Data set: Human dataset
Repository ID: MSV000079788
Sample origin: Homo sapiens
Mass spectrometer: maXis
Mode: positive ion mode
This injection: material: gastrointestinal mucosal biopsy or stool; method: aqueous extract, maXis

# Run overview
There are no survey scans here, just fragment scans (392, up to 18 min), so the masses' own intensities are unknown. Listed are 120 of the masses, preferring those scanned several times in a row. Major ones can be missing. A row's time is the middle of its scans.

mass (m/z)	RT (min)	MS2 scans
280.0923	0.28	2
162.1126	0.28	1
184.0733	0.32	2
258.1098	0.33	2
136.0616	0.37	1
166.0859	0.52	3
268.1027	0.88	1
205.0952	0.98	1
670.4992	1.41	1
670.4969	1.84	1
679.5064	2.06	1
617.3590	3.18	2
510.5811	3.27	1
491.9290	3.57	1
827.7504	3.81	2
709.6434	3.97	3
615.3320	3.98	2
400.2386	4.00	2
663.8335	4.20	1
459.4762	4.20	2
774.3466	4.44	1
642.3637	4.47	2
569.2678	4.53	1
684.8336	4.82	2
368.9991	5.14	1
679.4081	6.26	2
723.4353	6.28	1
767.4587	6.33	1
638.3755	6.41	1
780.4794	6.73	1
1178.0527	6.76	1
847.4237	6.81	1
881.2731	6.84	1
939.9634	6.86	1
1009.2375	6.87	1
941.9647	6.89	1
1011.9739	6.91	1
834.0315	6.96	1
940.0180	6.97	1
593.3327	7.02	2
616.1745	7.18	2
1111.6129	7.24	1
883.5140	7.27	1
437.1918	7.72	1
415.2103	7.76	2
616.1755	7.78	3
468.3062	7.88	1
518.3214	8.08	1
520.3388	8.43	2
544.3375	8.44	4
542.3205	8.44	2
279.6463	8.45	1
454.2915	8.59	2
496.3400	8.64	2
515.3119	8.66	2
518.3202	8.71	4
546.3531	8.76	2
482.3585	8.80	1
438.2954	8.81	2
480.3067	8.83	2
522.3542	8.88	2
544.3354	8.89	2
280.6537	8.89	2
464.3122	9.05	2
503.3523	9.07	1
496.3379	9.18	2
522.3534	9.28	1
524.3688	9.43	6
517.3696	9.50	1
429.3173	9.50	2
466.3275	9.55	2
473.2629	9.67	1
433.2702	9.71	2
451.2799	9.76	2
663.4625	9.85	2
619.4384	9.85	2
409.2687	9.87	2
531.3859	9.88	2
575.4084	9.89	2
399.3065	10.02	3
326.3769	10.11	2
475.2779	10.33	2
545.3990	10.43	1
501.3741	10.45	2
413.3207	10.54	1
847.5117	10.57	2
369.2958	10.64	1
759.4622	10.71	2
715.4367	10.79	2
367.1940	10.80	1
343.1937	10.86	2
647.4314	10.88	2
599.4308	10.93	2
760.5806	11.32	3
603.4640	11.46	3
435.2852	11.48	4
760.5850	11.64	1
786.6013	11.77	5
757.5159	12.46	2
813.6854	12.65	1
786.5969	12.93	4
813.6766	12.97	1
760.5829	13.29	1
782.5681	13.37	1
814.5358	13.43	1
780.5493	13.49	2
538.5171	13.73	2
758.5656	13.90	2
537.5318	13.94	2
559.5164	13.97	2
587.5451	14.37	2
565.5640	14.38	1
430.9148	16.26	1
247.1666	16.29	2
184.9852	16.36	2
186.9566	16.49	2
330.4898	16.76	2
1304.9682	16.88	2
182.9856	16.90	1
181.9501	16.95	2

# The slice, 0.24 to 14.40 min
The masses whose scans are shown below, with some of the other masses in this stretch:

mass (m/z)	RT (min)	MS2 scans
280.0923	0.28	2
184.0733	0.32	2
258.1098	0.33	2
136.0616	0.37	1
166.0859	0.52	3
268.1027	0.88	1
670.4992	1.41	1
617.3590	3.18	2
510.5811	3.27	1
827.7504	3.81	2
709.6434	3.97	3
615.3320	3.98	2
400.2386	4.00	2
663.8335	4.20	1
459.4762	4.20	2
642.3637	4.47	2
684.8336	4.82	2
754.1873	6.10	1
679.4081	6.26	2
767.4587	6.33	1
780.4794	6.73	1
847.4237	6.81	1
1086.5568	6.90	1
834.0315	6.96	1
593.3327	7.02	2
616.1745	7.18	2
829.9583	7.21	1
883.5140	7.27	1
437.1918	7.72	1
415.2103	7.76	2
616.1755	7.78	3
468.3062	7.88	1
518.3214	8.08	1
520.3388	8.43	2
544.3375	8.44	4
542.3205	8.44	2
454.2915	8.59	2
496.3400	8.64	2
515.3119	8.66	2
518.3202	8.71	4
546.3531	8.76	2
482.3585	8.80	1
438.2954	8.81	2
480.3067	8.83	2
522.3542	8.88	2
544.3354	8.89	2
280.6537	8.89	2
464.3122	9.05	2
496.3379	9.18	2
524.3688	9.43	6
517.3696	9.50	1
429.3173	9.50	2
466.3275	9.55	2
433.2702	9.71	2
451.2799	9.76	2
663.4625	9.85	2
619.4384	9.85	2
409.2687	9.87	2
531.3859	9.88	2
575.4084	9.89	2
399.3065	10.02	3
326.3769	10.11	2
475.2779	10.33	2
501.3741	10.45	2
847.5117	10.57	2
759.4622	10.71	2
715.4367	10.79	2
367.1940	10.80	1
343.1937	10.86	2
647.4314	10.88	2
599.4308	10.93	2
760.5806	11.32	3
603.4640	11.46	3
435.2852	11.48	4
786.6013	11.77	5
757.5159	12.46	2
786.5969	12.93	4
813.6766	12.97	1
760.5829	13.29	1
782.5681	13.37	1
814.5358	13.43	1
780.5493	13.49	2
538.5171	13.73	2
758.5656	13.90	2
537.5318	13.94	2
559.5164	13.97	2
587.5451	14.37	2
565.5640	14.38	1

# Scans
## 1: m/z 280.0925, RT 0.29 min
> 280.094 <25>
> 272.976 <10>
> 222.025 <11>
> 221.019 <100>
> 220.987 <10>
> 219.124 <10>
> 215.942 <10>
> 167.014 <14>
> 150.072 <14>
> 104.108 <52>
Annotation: [M+Na]+ of C8H20NO6P; best candidate, uncertain: Glycero-3-phosphocholine, C[N+](C)(C)CCOP(=O)([O-])OCC(O)CO. Confidence 0.56.
Peak formulas, by exact mass: 221.019 C5H11NaO6P+; 280.094 C8H20NNaO6P+ (precursor)
Chance of each structure for C8H20NO6P [M+Na]+: Glycero-3-phosphocholine, C[N+](C)(C)CCOP(=O)([O-])OCC(O)CO, p=0.56; other, p=0.44

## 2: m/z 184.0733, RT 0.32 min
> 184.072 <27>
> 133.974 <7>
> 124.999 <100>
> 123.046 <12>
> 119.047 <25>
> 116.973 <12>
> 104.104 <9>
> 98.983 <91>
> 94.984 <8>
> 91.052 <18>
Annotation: Ion formula probably C5H15NO4P+. Confidence 0.88. Likely class: Organic phosphoric acids and derivatives.
Peak formulas, by exact mass: 98.983 H4O4P+; 124.999 C2H6O4P+; 184.072 C5H15NO4P+ (precursor)

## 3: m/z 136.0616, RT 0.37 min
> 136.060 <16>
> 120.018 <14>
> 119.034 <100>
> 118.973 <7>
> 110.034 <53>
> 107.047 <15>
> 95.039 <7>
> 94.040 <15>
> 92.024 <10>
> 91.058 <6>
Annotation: The ion is C5H6N5+. A better scan would help confirm this. Confidence 0.98.
Peak formulas, by exact mass: 92.024 C4H2N3+; 94.040 C4H4N3+; 119.034 C5H3N4+

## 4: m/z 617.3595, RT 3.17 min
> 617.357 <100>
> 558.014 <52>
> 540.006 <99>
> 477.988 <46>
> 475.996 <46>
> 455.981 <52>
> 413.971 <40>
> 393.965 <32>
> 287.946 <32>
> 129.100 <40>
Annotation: Ion formula probably C26H49N8O9+. A better scan would help confirm this. Much of the strong signal is not assigned to this ion.

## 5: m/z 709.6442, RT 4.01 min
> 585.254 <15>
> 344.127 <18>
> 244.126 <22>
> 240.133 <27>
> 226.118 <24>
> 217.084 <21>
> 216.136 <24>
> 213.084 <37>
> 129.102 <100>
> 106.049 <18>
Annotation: By mass alone: 106.049 C3H8NO3+.

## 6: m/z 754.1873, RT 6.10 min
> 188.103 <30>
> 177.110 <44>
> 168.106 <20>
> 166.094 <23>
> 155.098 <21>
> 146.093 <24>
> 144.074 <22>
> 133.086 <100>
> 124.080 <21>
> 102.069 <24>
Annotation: Unknown.

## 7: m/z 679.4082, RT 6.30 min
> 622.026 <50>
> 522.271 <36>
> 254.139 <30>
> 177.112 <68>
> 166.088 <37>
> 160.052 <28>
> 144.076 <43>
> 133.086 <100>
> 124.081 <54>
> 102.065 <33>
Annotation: Ion formula probably C30H63O16+. A better scan would help confirm this. Much of the strong signal is not assigned to this ion.

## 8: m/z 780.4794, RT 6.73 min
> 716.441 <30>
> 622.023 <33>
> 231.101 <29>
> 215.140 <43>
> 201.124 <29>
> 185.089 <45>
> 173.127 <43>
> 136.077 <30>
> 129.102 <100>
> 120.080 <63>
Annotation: By mass alone: 120.080 C8H10N+. Possible markers: 120.080 (phenylalanine immonium).

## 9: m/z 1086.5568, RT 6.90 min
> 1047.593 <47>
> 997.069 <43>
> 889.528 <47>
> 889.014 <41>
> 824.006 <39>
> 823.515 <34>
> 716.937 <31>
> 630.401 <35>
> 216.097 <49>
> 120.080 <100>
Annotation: By mass alone: 120.080 C8H10N+. Possible markers: 120.080 (phenylalanine immonium).

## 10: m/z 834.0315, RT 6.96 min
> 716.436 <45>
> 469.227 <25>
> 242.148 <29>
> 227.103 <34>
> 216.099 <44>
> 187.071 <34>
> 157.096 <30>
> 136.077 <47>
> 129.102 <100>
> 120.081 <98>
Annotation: By mass alone: 120.081 C8H10N+. Possible markers: 120.081 (phenylalanine immonium).

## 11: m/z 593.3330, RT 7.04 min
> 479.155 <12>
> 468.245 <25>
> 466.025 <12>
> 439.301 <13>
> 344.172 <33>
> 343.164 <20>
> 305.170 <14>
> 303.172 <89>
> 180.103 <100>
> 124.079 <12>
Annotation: C33H45N4O6+; most likely C33H44N4O6 as [M+H]+. No structure assigned. Confidence 0.88. Likely class: Tetrapyrroles and derivatives.
Peak formulas, by exact mass: 305.170 C13H25N2O6+; 343.164 C19H23N2O4+; 468.245 C26H34N3O5+
Chance of each structure for C33H44N4O6 [M+H]+: Urobilinogen, CCC1=C(C)C(Cc2[nH]c(Cc3[nH]c(CC4NC(=O)C(C)=C4CC)c(C)c3CCC(=O)O)c(CCC(=O)O)c2C)NC1=O, p=0.46; CCC1=C(C)C(Cc2[nH]c(Cc3[nH]c(C=C4NC(=O)C(C)C4CC)c(C)c3CCC(=O)O)c(CCC(=O)O)c2C)NC1=O, p=0.03; CCC1=C(C)C(Cc2[nH]c(Cc3[nH]c(CC4NC(=O)C(CC)=C4C)c(C)c3CCC(=O)O)c(CCC(=O)O)c2C)NC1=O, p=0.03; other, p=0.48

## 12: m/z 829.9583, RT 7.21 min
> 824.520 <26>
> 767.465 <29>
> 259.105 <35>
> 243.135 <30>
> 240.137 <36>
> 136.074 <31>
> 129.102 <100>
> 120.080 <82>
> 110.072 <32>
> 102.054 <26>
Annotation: By mass alone: 120.080 C8H10N+, 102.054 C4H8NO2+. Possible markers: 120.080 (phenylalanine immonium).

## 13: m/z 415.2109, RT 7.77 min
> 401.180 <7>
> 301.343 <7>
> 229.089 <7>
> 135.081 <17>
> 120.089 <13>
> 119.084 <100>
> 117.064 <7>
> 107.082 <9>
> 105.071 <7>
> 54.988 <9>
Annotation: The ion is C24H31O6+. A better scan would help confirm this. Confidence 0.92.
Peak formulas, by exact mass: 119.084 C9H11+; 135.081 C9H11O+

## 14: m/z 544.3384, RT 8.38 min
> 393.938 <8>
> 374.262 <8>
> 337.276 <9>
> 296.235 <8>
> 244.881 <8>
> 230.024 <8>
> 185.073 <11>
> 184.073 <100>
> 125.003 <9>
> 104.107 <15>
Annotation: C28H51NO7P+; most likely C28H50NO7P as [M+H]+. No structure assigned. Confidence 0.74. Likely class: Glycerophospholipids.
Peak formulas, by exact mass: 104.107 C5H14NO+; 184.073 C5H15NO4P+

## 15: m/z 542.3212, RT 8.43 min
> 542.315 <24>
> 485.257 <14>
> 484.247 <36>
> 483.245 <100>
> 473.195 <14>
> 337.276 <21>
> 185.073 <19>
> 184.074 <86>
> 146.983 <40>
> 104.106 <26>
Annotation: Likely the lipid LPC 18:2 (C26H50NO7P, [M+Na]+). This ion alone may not settle the call. Confidence 0.83.
Peak formulas, by exact mass: 104.106 C5H14NO+; 483.245 C23H41NaO7P+; 542.315 C26H50NNaO7P+ (precursor)

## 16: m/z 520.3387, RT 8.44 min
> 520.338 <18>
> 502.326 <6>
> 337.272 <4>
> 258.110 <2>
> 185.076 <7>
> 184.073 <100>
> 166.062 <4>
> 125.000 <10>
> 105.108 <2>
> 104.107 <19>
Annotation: Appears at about the same time as scan 15, and together they fit one molecule, C26H50NO7P, as [M+Na]+ there and [M+H]+ here. lysophosphatidylcholine; LPC 18:2; C26H50NO7P; [M+H]+. Double-bond position and branching are not determined.
Peak formulas, by exact mass: 104.107 C5H14NO+; 125.000 C2H6O4P+; 166.062 C5H13NO3P+; 184.073 C5H15NO4P+; 502.326 C26H49NO6P+; 520.338 C26H51NO7P+ (precursor)

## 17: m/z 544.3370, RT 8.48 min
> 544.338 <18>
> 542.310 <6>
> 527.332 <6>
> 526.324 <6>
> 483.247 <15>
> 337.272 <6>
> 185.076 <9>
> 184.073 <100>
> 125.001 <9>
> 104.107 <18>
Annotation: A weak lead: LPC 20:4, C28H50NO7P, [M+H]+. Confidence 0.54.
Peak formulas, by exact mass: 104.107 C5H14NO+; 184.073 C5H15NO4P+; 337.272 C21H37O3+; 526.324 C28H49NO6P+; 544.338 C28H51NO7P+ (precursor)

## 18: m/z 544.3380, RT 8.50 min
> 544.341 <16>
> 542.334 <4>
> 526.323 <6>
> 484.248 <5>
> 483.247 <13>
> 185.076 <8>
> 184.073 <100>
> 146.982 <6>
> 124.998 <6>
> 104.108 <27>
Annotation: C28H51NO7P+; most likely C28H50NO7P as [M+H]+. No structure assigned. Confidence 0.75. Likely class: Glycerophospholipids. A better scan would help confirm this.
Peak formulas, by exact mass: 104.108 C5H14NO+; 124.998 C2H6O4P+; 184.073 C5H15NO4P+

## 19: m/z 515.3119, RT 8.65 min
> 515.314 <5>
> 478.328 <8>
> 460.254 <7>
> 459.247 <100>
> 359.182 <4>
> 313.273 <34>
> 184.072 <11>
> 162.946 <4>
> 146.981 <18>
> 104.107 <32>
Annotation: Precursor loses C4H8 to 459.247. By mass alone: 104.107 C5H14NO+. Possible markers: 104.107 (choline).

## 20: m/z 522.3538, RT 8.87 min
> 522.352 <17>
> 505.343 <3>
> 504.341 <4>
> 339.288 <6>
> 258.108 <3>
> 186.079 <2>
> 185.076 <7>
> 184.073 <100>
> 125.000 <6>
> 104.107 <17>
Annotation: [M+H]+ of LPC 18:1, C26H52NO7P (rule-based lipid annotation). The chain is known only by its carbons and double bonds.
Peak formulas, by exact mass: 104.107 C5H14NO+; 125.000 C2H6O4P+; 184.073 C5H15NO4P+; 339.288 C21H39O3+; 504.341 C26H51NO6P+; 522.352 C26H53NO7P+ (precursor)

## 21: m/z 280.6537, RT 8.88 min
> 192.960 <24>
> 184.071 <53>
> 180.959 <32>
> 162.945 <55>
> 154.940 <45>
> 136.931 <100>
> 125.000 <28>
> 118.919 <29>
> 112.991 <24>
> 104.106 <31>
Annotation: Likely inorganic or metal-containing ion. Confidence 0.80.

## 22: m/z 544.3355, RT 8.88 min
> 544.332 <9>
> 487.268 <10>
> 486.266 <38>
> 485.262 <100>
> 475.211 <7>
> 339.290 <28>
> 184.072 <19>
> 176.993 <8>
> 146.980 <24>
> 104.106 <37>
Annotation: Appears at about the same time as scan 20, and together they fit one molecule, C26H52NO7P, as [M+H]+ there and [M+Na]+ here. That would make the ion C26H52NNaO7P+.
Peak formulas, by exact mass: 104.106 C5H14NO+; 176.993 C3H7NaO5P+; 339.290 C21H39O3+; 485.262 C23H43NaO7P+; 544.332 C26H52NNaO7P+ (precursor)

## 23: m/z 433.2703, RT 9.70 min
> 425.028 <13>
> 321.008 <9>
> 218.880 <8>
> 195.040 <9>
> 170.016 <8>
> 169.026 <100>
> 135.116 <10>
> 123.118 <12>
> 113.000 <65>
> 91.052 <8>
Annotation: Ion formula probably C22H42O6P+. Confidence 0.77.
Peak formulas, by exact mass: 113.000 CH6O4P+; 135.116 C10H15+; 169.026 C4H10O5P+; 195.040 C6H12O5P+
Chance of each structure for C22H41O6P [M+H]+: CCCCCCCCC=CCCCCCCCC(=O)OCC1COP(=O)(OC)O1, p=0.32; other, p=0.68

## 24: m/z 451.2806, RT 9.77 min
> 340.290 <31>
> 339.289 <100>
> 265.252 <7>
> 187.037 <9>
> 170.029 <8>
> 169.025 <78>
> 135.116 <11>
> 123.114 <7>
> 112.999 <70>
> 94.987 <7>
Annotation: Tentatively CCCCCCCCC=CCCCCCCCC(=O)OCC(O)COP(=O)(O)OC or a related isomer (C22H43O7P, [M+H]+). Confidence 0.50. Likely class: Glycerophospholipids.
Peak formulas, by exact mass: 112.999 CH6O4P+; 135.116 C10H15+; 169.025 C4H10O5P+; 265.252 C18H33O+; 339.289 C21H39O3+

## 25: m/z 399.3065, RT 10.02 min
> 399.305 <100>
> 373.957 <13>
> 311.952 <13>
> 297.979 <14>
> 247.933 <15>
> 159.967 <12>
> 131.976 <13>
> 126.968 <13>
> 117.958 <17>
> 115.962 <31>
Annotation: Ion formula probably C21H44NaO5+. This ion alone may not settle the call. Much of the strong signal is not assigned to this ion.

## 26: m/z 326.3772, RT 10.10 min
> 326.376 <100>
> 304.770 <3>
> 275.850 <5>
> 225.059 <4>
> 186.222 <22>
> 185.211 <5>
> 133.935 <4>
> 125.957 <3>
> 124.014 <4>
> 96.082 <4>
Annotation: Tentatively Didecyl-dimethylammonium, CCCCCCCCCC[N+](C)(C)CCCCCCCCCC or a related isomer (C22H48N, [M]+).

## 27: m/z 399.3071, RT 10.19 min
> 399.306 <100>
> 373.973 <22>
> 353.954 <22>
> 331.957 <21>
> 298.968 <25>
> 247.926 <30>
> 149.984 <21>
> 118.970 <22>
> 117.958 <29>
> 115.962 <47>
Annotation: Ion formula probably C21H44NaO5+. This ion alone may not settle the call. Much of the strong signal is not assigned to this ion.

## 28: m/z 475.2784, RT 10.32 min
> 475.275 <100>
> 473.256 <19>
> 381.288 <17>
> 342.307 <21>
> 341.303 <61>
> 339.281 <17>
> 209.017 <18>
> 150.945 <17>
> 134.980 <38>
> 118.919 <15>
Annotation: Ion formula probably C22H45NaO7P+.

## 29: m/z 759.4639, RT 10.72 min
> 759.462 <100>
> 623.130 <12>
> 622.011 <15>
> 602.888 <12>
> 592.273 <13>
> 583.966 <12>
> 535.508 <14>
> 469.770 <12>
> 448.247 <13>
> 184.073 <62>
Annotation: Unassigned.

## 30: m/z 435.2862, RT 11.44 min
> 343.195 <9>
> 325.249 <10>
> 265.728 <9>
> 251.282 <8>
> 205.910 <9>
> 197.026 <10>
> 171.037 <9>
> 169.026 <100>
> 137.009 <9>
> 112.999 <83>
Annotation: Ion formula probably C22H44O6P+. Confidence 0.56.
Peak formulas, by exact mass: 112.999 CH6O4P+; 169.026 C4H10O5P+; 325.249 C16H38O4P+
Chance of each structure for C22H45O7P [M+H-H2O]+: CCCCCCCCCCCCCCCCCC(=O)OCC(O)COP(=O)(O)OC, p=0.15; other, p=0.85

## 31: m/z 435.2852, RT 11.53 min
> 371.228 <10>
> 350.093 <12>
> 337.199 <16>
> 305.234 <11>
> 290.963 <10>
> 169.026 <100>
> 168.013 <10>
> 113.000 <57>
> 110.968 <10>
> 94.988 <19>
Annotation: Ion formula probably C22H44O6P+. A better scan would help confirm this. Confidence 0.78.
Peak formulas, by exact mass: 94.988 CH4O3P+; 113.000 CH6O4P+; 169.026 C4H10O5P+

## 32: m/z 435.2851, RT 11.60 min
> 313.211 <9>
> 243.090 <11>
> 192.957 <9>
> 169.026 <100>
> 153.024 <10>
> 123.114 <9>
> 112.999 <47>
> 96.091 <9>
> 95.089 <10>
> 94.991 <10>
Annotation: Ion formula probably C22H44O6P+. A better scan would help confirm this. Confidence 0.78.
Peak formulas, by exact mass: 112.999 CH6O4P+; 169.026 C4H10O5P+; 313.211 C14H34O5P+

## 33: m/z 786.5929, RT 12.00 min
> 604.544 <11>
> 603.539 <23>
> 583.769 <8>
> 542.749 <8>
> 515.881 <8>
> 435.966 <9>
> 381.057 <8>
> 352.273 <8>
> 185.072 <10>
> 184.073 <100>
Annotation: Ion formula probably C44H85NO8P+. Confidence 0.88.
Peak formulas, by exact mass: 184.073 C5H15NO4P+

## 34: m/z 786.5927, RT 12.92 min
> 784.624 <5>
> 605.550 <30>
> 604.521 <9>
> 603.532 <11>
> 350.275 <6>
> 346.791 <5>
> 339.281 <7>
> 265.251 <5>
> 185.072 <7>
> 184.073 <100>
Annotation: Ion formula probably C44H85NO8P+. Confidence 0.56.
Peak formulas, by exact mass: 184.073 C5H15NO4P+; 265.251 C18H33O+; 603.532 C39H71O4+; 605.550 C39H73O4+

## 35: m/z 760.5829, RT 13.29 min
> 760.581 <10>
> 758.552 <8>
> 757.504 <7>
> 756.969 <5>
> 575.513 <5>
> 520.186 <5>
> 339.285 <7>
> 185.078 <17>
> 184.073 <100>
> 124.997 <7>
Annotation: Level 3: PC 34:1 | C42H82NO8P | [M+H]+. Only the total of carbons and double bonds is known.
Peak formulas, by exact mass: 184.073 C5H15NO4P+; 760.581 C42H83NO8P+ (precursor)

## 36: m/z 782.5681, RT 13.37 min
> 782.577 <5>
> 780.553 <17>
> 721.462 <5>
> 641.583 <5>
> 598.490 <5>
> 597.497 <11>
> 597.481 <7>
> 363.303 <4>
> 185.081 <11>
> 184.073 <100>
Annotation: Comes out with scan 35, and together they fit one molecule, C42H82NO8P, as [M+H]+ there and [M+Na]+ here. The ion is then C42H82NNaO8P+.
Peak formulas, by exact mass: 185.081 C9H13O4+; 641.583 C41H78NaO3+

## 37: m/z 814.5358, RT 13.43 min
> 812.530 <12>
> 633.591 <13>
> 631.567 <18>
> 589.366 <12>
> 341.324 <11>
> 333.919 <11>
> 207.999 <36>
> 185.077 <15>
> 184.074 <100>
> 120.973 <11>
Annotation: The ion is C45H78NNaO8P+. Confidence 0.91. Likely class: Glycerophospholipids. This ion alone may not settle the call.
Peak formulas, by exact mass: 633.591 C43H78NaO+

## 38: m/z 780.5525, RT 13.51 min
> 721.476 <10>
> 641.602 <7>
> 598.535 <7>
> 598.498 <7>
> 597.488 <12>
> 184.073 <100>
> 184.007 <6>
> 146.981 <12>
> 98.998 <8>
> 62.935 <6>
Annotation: C44H79NO8P+; most likely C44H78NO8P as [M+H]+. No structure assigned. Confidence 0.92. Likely class: Glycerophospholipids.
Peak formulas, by exact mass: 184.073 C5H15NO4P+; 721.476 C41H70O8P+

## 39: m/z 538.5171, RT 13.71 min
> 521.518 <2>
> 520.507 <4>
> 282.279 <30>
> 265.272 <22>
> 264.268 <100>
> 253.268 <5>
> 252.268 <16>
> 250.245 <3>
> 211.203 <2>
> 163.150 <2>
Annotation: Level 3: Cer 18:1;O2/16:0 | C34H67NO3 | [M+H]+.
Peak formulas, by exact mass: 252.268 C17H34N+; 264.268 C18H34N+; 282.279 C18H36NO+; 520.507 C34H66NO2+

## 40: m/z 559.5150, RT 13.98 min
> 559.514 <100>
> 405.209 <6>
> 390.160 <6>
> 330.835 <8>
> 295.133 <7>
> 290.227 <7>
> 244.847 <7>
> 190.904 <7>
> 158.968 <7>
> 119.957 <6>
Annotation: The ion is C34H68N2NaO2+. This ion alone may not settle the call.

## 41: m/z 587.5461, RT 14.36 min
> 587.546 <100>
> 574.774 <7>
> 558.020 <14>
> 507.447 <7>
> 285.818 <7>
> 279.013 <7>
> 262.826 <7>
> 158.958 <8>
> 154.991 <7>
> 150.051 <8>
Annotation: Ion formula probably C36H72N2NaO2+. This ion alone may not settle the call.

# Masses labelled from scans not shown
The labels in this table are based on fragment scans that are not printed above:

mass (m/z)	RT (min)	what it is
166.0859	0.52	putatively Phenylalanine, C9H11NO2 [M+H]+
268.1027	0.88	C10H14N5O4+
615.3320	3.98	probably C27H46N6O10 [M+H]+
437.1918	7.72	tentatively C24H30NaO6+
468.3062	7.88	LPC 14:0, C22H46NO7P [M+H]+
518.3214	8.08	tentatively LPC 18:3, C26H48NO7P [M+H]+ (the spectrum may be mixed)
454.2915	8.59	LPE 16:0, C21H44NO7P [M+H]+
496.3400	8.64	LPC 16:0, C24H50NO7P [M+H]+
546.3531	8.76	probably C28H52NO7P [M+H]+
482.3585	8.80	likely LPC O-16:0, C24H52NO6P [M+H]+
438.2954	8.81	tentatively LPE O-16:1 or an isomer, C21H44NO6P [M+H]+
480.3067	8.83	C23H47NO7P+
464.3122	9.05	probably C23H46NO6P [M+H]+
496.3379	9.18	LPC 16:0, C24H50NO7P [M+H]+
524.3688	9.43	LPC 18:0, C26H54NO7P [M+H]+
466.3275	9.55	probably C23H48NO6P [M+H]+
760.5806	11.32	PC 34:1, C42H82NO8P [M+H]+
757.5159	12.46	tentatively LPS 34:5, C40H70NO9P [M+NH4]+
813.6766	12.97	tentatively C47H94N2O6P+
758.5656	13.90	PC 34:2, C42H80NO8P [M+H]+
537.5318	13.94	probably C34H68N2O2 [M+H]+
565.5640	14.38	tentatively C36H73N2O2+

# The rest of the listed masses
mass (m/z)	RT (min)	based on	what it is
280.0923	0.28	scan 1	tentatively Glycero-3-phosphocholine, C8H20NO6P [M+Na]+
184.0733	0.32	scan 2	tentatively C5H15NO4P+
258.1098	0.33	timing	probably [M+H]+ of the molecule that gives 280.0923 (tentatively Glycero-3-phosphocholine)
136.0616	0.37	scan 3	probably C5H6N5+
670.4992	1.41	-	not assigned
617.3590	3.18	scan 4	tentatively C26H49N8O9+ (the spectrum may be mixed)
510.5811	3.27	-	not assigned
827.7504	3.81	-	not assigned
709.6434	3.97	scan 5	not assigned
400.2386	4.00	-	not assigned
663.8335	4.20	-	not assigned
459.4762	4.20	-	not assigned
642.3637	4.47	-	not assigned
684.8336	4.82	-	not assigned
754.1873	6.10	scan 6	not assigned
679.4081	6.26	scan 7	tentatively C30H63O16+ (the spectrum may be mixed)
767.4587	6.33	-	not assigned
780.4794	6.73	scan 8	not assigned
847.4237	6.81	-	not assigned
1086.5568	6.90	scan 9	not assigned
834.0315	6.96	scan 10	not assigned
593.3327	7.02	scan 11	probably C33H44N4O6 [M+H]+
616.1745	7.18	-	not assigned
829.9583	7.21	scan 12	not assigned
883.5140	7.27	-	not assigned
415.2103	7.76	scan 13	probably C24H31O6+
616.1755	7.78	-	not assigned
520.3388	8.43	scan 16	LPC 18:2, C26H50NO7P [M+H]+
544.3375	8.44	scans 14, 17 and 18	tentatively LPC 20:4, C28H50NO7P [M+H]+
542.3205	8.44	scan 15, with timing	probably [M+Na]+ of the molecule that gives 520.3388 (LPC 18:2)
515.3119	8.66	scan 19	not assigned
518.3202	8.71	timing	probably [M+Na]+ of the molecule that gives 496.3400 (LPC 16:0)
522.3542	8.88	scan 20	LPC 18:1, C26H52NO7P [M+H]+
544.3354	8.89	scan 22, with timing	probably [M+Na]+ of the molecule that gives 522.3542 (LPC 18:1)
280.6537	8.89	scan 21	probably an inorganic or metal-containing ion
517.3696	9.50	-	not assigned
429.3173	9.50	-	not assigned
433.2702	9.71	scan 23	tentatively C22H42O6P+
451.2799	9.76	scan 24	tentatively CCCCCCCCC=CCCCCCCCC(=O)OCC(O)COP(=O)(O)OC or an isomer, C22H43O7P [M+H]+
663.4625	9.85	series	probably an ethoxylated polymer, in a series with steps of C2H4O
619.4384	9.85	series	probably an ethoxylated polymer, in a series with steps of C2H4O
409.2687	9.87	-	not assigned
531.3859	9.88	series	probably an ethoxylated polymer, in a series with steps of C2H4O
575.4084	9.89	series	probably an ethoxylated polymer, in a series with steps of C2H4O
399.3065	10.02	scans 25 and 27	tentatively C21H44NaO5+ (the spectrum may be mixed)
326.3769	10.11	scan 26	tentatively Didecyl-dimethylammonium or an isomer, C22H48N [M]+, usually a lab contaminant
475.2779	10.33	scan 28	tentatively C22H45NaO7P+
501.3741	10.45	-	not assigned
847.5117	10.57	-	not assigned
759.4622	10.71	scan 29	not assigned
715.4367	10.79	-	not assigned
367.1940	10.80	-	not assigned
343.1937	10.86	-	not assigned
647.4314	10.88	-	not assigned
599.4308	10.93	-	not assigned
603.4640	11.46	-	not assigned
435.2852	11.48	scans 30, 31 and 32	tentatively C22H44O6P+
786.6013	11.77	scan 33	tentatively C44H85NO8P+
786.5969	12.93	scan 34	tentatively C44H85NO8P+
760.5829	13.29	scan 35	PC 34:1, C42H82NO8P [M+H]+
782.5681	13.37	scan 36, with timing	probably [M+Na]+ of the molecule that gives 760.5829 (PC 34:1)
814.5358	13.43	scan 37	probably C45H78NNaO8P+
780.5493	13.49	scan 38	probably C44H78NO8P [M+H]+
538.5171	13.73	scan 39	Cer 18:1;O2/16:0, C34H67NO3 [M+H]+
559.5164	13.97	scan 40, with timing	probably [M+Na]+ of the molecule that gives 537.5318 (C34H68N2O2)
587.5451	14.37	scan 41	tentatively C36H72N2NaO2+

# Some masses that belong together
- At 0.28 min, 2 masses probably come from one molecule, tentatively Glycero-3-phosphocholine (C8H20NO6P): 280.0923 [M+Na]+ and 258.1098 [M+H]+.
- At 8.43 min, 2 masses probably come from one molecule, LPC 18:2 (C26H50NO7P): 520.3388 [M+H]+ and 542.3205 [M+Na]+.
- At 8.64 min, 2 masses probably come from one molecule, LPC 16:0 (C24H50NO7P): 496.3400 [M+H]+ and 518.3202 [M+Na]+.
- At 8.88 min, 2 masses probably come from one molecule, LPC 18:1 (C26H52NO7P): 522.3542 [M+H]+ and 544.3354 [M+Na]+.
- At 13.29 min, 2 masses probably come from one molecule, PC 34:1 (C42H82NO8P): 760.5829 [M+H]+ and 782.5681 [M+Na]+.
- At 13.94 min, 2 masses probably come from one molecule, C34H68N2O2: 537.5318 [M+H]+ and 559.5164 [M+Na]+.